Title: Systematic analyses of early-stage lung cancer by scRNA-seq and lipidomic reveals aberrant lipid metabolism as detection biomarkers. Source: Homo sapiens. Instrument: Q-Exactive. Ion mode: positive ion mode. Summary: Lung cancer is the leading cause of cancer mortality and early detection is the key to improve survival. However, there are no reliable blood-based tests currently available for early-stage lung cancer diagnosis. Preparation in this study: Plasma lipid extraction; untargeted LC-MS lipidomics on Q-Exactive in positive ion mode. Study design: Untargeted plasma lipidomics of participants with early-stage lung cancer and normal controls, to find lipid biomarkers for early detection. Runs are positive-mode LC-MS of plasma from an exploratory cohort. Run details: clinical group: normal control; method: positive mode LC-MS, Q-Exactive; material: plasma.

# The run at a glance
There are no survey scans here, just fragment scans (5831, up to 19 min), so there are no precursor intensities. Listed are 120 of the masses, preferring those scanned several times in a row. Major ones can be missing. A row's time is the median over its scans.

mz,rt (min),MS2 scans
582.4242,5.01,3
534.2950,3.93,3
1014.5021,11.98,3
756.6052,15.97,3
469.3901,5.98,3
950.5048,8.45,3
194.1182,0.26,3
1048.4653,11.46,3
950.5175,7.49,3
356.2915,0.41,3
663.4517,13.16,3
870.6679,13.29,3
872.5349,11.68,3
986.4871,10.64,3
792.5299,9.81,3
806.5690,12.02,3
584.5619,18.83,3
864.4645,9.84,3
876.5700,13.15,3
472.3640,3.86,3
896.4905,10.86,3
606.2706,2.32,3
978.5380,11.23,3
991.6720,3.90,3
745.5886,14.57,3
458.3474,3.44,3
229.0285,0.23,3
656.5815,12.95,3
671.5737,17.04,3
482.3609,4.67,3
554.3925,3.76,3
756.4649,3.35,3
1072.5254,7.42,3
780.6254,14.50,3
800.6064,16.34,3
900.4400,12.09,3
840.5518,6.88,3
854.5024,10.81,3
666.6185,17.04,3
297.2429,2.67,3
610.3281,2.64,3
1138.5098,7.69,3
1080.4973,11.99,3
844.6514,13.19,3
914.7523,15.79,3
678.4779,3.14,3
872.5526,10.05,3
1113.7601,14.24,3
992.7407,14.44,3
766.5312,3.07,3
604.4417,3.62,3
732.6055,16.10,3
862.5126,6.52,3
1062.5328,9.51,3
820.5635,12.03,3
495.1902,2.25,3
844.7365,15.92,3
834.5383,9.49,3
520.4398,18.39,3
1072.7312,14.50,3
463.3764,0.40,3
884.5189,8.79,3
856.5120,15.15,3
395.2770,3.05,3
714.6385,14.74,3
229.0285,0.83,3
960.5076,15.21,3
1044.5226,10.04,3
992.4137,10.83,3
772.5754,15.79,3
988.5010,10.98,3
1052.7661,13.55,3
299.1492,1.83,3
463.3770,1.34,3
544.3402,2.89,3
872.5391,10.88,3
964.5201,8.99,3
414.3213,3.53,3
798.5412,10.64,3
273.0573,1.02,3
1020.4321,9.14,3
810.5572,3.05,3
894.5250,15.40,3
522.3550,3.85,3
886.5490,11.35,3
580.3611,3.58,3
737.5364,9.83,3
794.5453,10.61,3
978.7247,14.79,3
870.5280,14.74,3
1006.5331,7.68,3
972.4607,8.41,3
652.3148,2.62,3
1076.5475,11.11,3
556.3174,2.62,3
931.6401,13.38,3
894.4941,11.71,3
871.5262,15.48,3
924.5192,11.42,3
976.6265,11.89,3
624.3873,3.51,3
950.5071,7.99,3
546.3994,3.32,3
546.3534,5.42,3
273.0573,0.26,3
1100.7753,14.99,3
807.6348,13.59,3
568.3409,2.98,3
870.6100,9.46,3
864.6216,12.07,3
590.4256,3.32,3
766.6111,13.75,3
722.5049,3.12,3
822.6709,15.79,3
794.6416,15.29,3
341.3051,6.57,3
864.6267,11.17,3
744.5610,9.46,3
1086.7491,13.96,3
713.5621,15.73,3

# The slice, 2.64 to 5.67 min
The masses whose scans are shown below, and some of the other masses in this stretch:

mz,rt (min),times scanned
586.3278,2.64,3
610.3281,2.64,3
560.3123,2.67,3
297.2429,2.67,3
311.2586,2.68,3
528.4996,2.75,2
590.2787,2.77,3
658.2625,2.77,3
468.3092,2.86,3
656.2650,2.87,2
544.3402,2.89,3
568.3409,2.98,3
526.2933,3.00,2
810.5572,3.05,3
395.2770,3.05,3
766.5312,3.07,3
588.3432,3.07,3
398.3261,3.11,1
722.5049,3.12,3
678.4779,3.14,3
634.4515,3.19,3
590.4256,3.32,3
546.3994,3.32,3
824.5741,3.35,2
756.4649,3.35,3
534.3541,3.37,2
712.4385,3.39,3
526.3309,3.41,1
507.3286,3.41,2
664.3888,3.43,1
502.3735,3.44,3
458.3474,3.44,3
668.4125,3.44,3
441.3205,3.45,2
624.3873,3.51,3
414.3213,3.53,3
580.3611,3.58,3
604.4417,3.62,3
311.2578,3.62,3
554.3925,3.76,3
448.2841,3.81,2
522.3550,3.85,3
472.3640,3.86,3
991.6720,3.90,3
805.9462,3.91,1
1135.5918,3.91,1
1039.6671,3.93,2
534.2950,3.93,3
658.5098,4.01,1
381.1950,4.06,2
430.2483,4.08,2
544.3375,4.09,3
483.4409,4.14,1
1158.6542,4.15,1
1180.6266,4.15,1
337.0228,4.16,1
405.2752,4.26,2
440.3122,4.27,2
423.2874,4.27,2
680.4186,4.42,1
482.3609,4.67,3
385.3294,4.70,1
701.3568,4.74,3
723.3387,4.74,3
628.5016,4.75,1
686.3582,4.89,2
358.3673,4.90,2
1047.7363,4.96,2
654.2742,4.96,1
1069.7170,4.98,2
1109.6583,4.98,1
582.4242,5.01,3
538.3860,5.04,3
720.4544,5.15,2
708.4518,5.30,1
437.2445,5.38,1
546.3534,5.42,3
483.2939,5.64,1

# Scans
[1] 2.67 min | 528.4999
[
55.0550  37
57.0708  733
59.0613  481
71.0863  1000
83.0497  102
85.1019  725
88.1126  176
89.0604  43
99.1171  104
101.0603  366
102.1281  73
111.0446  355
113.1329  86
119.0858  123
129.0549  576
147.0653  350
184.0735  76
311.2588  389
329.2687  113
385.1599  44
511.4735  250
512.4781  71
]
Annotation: Likely formula C32H62O4 ([M+NH4]+, ion C32H66NO4+). (p = 0.98). Likely class: Fatty Acyls.
Candidates for C32H62O4 [M+NH4]+, with the chance of each:
  bis(11-methyldodecyl) hexanedioate, CC(C)CCCCCCCCCCOC(=O)CCCCC(=O)OCCCCCCCCCCC(C)C, p=0.23
  ditridecyl hexanedioate, CCCCCCCCCCCCCOC(=O)CCCCC(=O)OCCCCCCCCCCCCC, p=0.06
  bis(3-butylnonyl) hexanedioate, CCCCCCC(CCCC)CCOC(=O)CCCCC(=O)OCCC(CCCC)CCCCCC, p=0.05
  none of these, p=0.66

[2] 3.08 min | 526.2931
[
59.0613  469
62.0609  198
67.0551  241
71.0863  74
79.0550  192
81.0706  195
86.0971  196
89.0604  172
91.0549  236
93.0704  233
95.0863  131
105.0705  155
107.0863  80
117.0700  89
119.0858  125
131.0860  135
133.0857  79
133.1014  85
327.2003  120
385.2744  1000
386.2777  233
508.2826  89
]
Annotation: The ion is C27H45NO7P+. (p = 0.99) Likely class: Glycerophospholipids.

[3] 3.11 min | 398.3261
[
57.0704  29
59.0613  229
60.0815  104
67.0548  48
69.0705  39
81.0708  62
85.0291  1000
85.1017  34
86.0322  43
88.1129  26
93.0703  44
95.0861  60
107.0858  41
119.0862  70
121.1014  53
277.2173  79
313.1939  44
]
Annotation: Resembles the [M+H]+ spectrum of CAR 16:0 (m/z 400.3421); the precursor differs by -H2. Formula C23H43NO4, [M+H]+. The scaffold is a hypothesis.

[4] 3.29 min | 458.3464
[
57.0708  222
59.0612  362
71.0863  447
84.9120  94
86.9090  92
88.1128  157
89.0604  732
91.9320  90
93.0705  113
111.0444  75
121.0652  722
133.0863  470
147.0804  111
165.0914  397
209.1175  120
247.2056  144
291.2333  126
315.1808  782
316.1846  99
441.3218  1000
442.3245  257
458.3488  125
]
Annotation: The ion is C25H48NO6+. (p = 1.00) Likely class: Benzene and substituted derivatives.

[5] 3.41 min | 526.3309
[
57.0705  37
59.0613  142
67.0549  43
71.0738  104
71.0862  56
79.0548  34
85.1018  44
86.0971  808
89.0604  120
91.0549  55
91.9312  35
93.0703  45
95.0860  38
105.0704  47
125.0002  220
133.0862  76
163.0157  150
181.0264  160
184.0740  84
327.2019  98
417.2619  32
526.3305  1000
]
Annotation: Fragments with one fitting formula: 91.0549 C7H7+, 89.0604 C4H9O2+, 86.0971 C5H12N+, 71.0862 C5H11+, 59.0613 C2H7N2+. No confident formula. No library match.

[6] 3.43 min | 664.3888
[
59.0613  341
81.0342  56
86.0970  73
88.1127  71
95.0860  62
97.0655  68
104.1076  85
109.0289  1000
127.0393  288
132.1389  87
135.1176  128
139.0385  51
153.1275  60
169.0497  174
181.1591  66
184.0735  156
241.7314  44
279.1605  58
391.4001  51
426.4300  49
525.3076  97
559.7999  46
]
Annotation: Likely formula C32H54O13 ([M+NH4]+, ion C32H58NO13+). (p = 0.95)

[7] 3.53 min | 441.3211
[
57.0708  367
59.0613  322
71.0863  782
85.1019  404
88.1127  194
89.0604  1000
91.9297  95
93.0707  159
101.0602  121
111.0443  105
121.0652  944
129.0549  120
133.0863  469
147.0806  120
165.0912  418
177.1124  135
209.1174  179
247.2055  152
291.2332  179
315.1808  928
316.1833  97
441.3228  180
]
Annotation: [M+H]+ of C25H44O6; a weak lead is CCCCCCC(C)(C)c1ccc(OCCOCCOCCOCCOCCO)cc1 or something close to it. (p = 0.51). Likely class: Benzene and substituted derivatives.
Candidates for C25H44O6 [M+H]+, with the chance of each:
  CCCCCCC(C)(C)c1ccc(OCCOCCOCCOCCOCCO)cc1, p=0.19
  CCCCCCCCCc1ccc(OCCOCCOCCOCCOCCO)cc1, p=0.13
  none of these, p=0.68

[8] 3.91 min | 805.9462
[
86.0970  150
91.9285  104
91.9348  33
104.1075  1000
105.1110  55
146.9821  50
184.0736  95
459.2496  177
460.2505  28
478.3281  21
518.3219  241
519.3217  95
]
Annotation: Fragments with one fitting formula: 104.1075 C5H14NO+, 86.0970 C5H12N+. Possible markers: 104.1075 (choline). No confident formula. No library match.

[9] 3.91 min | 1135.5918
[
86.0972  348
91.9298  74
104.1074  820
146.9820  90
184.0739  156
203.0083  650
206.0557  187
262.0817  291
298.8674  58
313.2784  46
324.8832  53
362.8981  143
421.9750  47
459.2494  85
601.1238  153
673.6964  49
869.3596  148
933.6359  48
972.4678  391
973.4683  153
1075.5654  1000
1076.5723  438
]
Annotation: Fragments with one fitting formula: 104.1074 C5H14NO+, 86.0972 C5H12N+. Possible markers: 104.1074 (choline). No confident formula. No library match.

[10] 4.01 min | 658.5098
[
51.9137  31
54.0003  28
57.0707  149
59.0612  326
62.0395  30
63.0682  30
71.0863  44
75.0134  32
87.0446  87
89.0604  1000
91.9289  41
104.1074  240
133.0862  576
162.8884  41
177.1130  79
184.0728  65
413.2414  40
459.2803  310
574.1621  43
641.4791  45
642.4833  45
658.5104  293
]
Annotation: The ion is C33H72NO11+. (p = 0.97) Likely class: Organooxygen compounds.

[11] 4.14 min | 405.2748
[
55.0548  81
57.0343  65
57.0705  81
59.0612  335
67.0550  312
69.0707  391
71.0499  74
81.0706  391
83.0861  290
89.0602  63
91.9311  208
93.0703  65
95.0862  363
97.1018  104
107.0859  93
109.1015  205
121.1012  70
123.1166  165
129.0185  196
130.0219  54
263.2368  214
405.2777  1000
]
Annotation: Fragments with one fitting formula: 95.0862 C7H11+, 81.0706 C6H9+, 69.0707 C5H9+, 67.0550 C5H7+, 59.0612 C2H7N2+. No confident formula. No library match.

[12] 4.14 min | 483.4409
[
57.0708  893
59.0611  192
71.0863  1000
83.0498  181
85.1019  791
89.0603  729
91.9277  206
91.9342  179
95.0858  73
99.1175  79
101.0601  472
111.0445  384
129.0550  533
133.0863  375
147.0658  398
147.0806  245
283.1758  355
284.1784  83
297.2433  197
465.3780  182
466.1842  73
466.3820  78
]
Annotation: Likely formula C30H58O4 ([M+H]+, ion C30H59O4+). (p = 0.76). Likely class: Fatty Acyls.
Candidates for C30H58O4 [M+H]+, with the chance of each:
  bis(10-methylundecyl) hexanedioate, CC(C)CCCCCCCCCOC(=O)CCCCC(=O)OCCCCCCCCCC(C)C, p=0.07
  didodecyl hexanedioate, CCCCCCCCCCCCOC(=O)CCCCC(=O)OCCCCCCCCCCCC, p=0.04
  none of these, p=0.89

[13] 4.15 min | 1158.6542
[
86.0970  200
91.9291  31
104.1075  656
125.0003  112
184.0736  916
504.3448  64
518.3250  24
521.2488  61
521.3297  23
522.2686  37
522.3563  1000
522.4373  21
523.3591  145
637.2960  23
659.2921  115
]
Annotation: Fragments with one fitting formula: 104.1075 C5H14NO+, 86.0970 C5H12N+. Possible markers: 104.1075 (choline). No confident formula. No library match.

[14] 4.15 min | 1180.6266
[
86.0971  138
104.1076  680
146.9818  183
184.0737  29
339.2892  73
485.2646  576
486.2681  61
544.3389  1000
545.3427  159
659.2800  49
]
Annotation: Fragments with one fitting formula: 104.1076 C5H14NO+, 86.0971 C5H12N+. Possible markers: 104.1076 (choline). No confident formula. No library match.

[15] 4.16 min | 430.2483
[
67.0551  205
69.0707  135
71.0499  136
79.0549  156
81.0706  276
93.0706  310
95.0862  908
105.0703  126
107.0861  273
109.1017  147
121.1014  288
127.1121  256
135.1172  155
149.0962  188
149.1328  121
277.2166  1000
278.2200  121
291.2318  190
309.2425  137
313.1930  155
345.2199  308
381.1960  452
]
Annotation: Fragments with one fitting formula: 121.1014 C9H13+, 107.0861 C8H11+, 95.0862 C7H11+, 93.0706 C7H9+, 81.0706 C6H9+. Tentative formulas, best first: C27H32N3O2+, score 0.30. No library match.

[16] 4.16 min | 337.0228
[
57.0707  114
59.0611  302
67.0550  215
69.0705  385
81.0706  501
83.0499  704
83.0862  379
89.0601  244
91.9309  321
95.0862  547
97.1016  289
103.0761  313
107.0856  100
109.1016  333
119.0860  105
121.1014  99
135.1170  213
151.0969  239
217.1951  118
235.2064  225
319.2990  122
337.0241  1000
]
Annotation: Fragments with one fitting formula: 109.1016 C8H13+, 95.0862 C7H11+, 83.0862 C6H11+, 81.0706 C6H9+, 69.0705 C5H9+. Tentative formulas, best first: C11H15O8P2+, score 0.14. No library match.

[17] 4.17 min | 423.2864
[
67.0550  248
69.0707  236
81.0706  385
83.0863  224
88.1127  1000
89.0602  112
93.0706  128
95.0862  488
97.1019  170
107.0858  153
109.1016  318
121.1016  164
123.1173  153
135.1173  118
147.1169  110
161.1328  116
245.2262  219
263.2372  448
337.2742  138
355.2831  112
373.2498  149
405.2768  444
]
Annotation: Neutral losses: H2O to 405.2768. Fragments with one fitting formula: 109.1016 C8H13+, 95.0862 C7H11+, 88.1127 C5H14N+, 81.0706 C6H9+, 67.0550 C5H7+. Tentative formulas, best first: C23H39N2O5+, score 0.70. If right, neutral C23H38N2O5, [M+H]+. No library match.

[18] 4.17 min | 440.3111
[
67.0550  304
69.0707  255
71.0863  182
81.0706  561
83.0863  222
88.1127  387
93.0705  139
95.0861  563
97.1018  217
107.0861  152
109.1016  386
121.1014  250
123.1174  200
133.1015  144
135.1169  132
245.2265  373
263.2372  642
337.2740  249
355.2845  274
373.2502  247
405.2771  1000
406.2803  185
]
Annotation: Neutral losses: H2O + NH3 to 405.2771. Fragments with one fitting formula: 109.1016 C8H13+, 95.0861 C7H11+, 88.1127 C5H14N+, 81.0706 C6H9+, 67.0550 C5H7+. Tentative formulas, best first: C23H42N3O5+, score 0.24. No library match.

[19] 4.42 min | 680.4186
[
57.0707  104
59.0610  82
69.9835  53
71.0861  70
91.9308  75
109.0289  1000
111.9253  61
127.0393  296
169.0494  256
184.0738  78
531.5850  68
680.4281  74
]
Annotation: Likely formula C33H58O13 ([M+NH4]+, ion C33H62NO13+). (p = 0.92). Likely class: Saccharolipids.
Candidates for C33H58O13 [M+NH4]+, with the chance of each:
  CCCCCCCCCCCC(=O)OC1C(OCC(O)C(O)CO)OC(COC(C)=O)C(OC(C)=O)C1OC(=O)CCCCCC (in silico), p=0.13
  Ustilipid E1, CCCCCCCCCCCCCCCC(=O)OC1C(OC(C)=O)C(COC(C)=O)OC(OCC(O)C(O)CO)C1OC(=O)CC, p=0.03
  none of these, p=0.84

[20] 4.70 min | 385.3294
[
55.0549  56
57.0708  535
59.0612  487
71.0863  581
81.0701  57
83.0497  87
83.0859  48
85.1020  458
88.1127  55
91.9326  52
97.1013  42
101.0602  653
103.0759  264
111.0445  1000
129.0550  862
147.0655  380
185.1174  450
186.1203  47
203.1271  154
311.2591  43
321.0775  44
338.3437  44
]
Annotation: Likely formula C23H44O4 ([M+H]+, ion C23H45O4+). (p = 0.77). Likely class: Fatty Acyls.
Candidates for C23H44O4 [M+H]+, with the chance of each:
  CCCCCCCCCCCCCOC(=O)CCCCC(=O)OCC(C)C (in silico), p=0.08
  CCCCCCCCCCCCCOC(=O)CCCCC(=O)OCCCC (in silico), p=0.03
  none of these, p=0.89

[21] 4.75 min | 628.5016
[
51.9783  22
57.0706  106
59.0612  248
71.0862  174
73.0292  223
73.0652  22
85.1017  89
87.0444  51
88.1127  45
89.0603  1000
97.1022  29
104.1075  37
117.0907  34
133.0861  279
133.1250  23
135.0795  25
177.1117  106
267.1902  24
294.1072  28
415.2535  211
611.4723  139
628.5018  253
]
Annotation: Ion C32H70NO10+; neutral C32H66O10, RDBE 0; structure open.

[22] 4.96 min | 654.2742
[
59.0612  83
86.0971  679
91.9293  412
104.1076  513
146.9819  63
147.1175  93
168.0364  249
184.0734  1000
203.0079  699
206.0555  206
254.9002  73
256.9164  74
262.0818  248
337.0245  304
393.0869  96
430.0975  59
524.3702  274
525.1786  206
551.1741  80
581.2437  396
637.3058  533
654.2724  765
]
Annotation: Fragments with one fitting formula: 147.1175 C11H15+, 104.1076 C5H14NO+, 86.0971 C5H12N+, 59.0612 C2H7N2+. Possible markers: 104.1076 (choline). No confident formula. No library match.

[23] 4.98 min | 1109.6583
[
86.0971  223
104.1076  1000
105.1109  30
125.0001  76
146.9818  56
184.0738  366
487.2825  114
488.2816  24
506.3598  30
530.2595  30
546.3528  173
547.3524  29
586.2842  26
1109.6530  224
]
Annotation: Fragments with one fitting formula: 104.1076 C5H14NO+, 86.0971 C5H12N+. Possible markers: 104.1076 (choline). No confident formula. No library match.

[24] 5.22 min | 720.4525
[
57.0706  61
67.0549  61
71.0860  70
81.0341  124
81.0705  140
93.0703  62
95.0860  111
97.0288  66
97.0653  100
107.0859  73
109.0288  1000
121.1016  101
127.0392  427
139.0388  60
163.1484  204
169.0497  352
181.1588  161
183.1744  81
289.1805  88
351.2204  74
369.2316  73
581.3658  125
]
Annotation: Likely formula C36H62O13 ([M+NH4]+, ion C36H66NO13+). (p = 0.98)

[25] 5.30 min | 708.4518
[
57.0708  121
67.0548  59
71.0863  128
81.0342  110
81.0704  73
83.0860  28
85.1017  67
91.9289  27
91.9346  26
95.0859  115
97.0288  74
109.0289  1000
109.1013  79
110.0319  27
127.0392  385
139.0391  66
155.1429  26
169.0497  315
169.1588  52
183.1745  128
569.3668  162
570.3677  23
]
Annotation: Likely formula C35H62O13 ([M+NH4]+, ion C35H66NO13+). (p = 0.97). Likely class: Saccharolipids.
Candidates for C35H62O13 [M+NH4]+, with the chance of each:
  CCCCCCCCCCCC(=O)OC1C(OCC(O)C(O)CO)OC(COC(C)=O)C(OC(C)=O)C1OC(=O)CCCCCCCC (in silico), p=0.17
  none of these, p=0.83

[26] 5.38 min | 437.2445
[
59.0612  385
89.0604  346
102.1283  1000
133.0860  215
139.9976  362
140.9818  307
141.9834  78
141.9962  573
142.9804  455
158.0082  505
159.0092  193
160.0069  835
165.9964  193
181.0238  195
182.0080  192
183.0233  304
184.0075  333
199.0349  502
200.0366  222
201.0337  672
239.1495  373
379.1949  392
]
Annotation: Fragments with one fitting formula: 102.1283 C6H16N+, 89.0604 C4H9O2+, 59.0612 C2H7N2+. Possible markers: 89.0604 (polyethylene glycol unit). No confident formula. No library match.

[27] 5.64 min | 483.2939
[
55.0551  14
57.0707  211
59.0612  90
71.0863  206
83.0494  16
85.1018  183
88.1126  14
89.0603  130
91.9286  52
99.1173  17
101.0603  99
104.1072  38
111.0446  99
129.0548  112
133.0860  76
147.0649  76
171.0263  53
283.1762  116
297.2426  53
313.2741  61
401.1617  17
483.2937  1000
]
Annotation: Fragments with one fitting formula: 89.0603 C4H9O2+, 85.1018 C6H13+, 71.0863 C5H11+, 59.0612 C2H7N2+, 57.0707 C4H9+. Possible markers: 89.0603 (polyethylene glycol unit). No confident formula. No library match.

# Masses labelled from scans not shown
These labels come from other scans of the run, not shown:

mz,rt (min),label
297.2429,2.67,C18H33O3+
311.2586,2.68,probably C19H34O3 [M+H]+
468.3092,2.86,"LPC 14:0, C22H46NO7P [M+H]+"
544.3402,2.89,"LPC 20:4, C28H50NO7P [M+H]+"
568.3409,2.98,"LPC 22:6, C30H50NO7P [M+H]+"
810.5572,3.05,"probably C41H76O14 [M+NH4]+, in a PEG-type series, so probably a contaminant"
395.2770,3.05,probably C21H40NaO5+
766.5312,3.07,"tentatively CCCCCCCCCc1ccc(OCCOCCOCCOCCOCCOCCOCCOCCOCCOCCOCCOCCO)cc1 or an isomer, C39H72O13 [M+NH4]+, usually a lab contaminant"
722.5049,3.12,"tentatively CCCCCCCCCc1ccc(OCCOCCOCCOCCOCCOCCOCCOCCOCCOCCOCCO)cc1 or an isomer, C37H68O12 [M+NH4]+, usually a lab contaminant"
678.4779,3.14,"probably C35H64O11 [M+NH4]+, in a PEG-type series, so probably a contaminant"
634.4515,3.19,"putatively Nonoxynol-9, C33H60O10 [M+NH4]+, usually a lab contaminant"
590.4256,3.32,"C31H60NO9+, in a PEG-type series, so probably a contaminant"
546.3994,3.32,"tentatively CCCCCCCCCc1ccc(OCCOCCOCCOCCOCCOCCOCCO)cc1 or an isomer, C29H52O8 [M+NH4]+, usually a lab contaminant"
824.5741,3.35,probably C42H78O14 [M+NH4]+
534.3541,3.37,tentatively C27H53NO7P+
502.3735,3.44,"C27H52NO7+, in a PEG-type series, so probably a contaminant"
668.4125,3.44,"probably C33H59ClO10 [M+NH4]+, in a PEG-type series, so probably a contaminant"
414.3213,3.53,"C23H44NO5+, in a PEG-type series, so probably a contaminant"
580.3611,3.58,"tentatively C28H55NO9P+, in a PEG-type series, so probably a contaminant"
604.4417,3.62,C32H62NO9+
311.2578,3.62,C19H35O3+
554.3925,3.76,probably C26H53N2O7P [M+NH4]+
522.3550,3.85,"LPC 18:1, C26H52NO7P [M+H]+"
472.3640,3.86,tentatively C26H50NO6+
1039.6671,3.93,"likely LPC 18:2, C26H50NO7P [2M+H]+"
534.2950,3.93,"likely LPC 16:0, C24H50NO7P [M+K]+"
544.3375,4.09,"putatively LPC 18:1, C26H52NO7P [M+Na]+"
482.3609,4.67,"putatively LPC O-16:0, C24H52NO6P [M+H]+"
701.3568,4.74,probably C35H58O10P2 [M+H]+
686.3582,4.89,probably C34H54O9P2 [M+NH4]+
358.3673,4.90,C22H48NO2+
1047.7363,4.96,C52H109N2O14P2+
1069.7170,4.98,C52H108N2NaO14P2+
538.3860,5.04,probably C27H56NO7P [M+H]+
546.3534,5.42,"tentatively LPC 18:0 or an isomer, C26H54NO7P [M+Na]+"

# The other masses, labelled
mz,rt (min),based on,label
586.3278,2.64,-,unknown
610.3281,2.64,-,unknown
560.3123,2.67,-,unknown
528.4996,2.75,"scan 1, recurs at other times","probably C32H62O4 [M+NH4]+ (perhaps background, or a peak's tail)"
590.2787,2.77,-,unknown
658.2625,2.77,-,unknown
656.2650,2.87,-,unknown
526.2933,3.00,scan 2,C27H45NO7P+
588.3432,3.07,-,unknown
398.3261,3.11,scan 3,probably C23H43NO4 [M+H]+
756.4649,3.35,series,"probably a PEG-type polymer or detergent, in a series 44.026 Da apart in neutral mass"
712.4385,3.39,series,"probably a PEG-type polymer or detergent, in a series 44.026 Da apart in neutral mass"
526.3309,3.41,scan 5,unknown
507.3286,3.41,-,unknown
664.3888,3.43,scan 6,probably C32H54O13 [M+NH4]+
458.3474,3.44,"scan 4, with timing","probably [M+NH4]+ of the molecule that gives 441.3205 (tentatively CCCCCCC(C)(C)c1ccc(OCCOCCOCCOCCOCCO)cc1 or an isomer), usually a lab contaminant"
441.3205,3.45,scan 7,"tentatively CCCCCCC(C)(C)c1ccc(OCCOCCOCCOCCOCCO)cc1 or an isomer, C25H44O6 [M+H]+, usually a lab contaminant"
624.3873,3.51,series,"probably a PEG-type polymer or detergent, in a series 44.026 Da apart in neutral mass"
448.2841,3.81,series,"probably a PEG-type polymer or detergent, in a series 44.026 Da apart in neutral mass"
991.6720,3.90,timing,probably [2M+H]+ of the molecule that gives 534.2950 (likely LPC 16:0)
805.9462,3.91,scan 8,unknown
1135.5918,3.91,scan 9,unknown
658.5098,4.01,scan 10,C33H72NO11+
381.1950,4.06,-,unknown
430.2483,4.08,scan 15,unknown
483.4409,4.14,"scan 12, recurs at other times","probably C30H58O4 [M+H]+ (perhaps background, or a peak's tail)"
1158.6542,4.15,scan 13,unknown
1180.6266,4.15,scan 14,unknown
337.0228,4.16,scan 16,unknown
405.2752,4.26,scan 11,unknown
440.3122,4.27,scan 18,unknown
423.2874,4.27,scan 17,unknown
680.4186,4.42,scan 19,probably C33H58O13 [M+NH4]+
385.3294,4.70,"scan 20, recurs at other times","probably C23H44O4 [M+H]+ (perhaps background, or a peak's tail)"
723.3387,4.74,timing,probably [M+Na]+ of the molecule that gives 701.3568 (C35H58O10P2)
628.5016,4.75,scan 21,C32H70NO10+
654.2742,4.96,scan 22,unknown
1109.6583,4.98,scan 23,unknown
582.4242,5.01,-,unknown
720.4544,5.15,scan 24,probably C36H62O13 [M+NH4]+
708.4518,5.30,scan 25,probably C35H62O13 [M+NH4]+
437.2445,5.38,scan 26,unknown
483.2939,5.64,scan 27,unknown

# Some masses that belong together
- At 3.45 min, 2 masses probably come from one molecule, tentatively CCCCCCC(C)(C)c1ccc(OCCOCCOCCOCCOCCO)cc1 or an isomer (C25H44O6), usually a lab contaminant: 441.3205 [M+H]+ and 458.3474 [M+NH4]+.
- At 3.93 min, 2 masses probably come from one molecule, likely LPC 16:0 (C24H50NO7P): 534.2950 [M+K]+ and 991.6720 [2M+H]+.
- At 4.74 min, 2 masses probably come from one molecule, C35H58O10P2: 701.3568 [M+H]+ and 723.3387 [M+Na]+.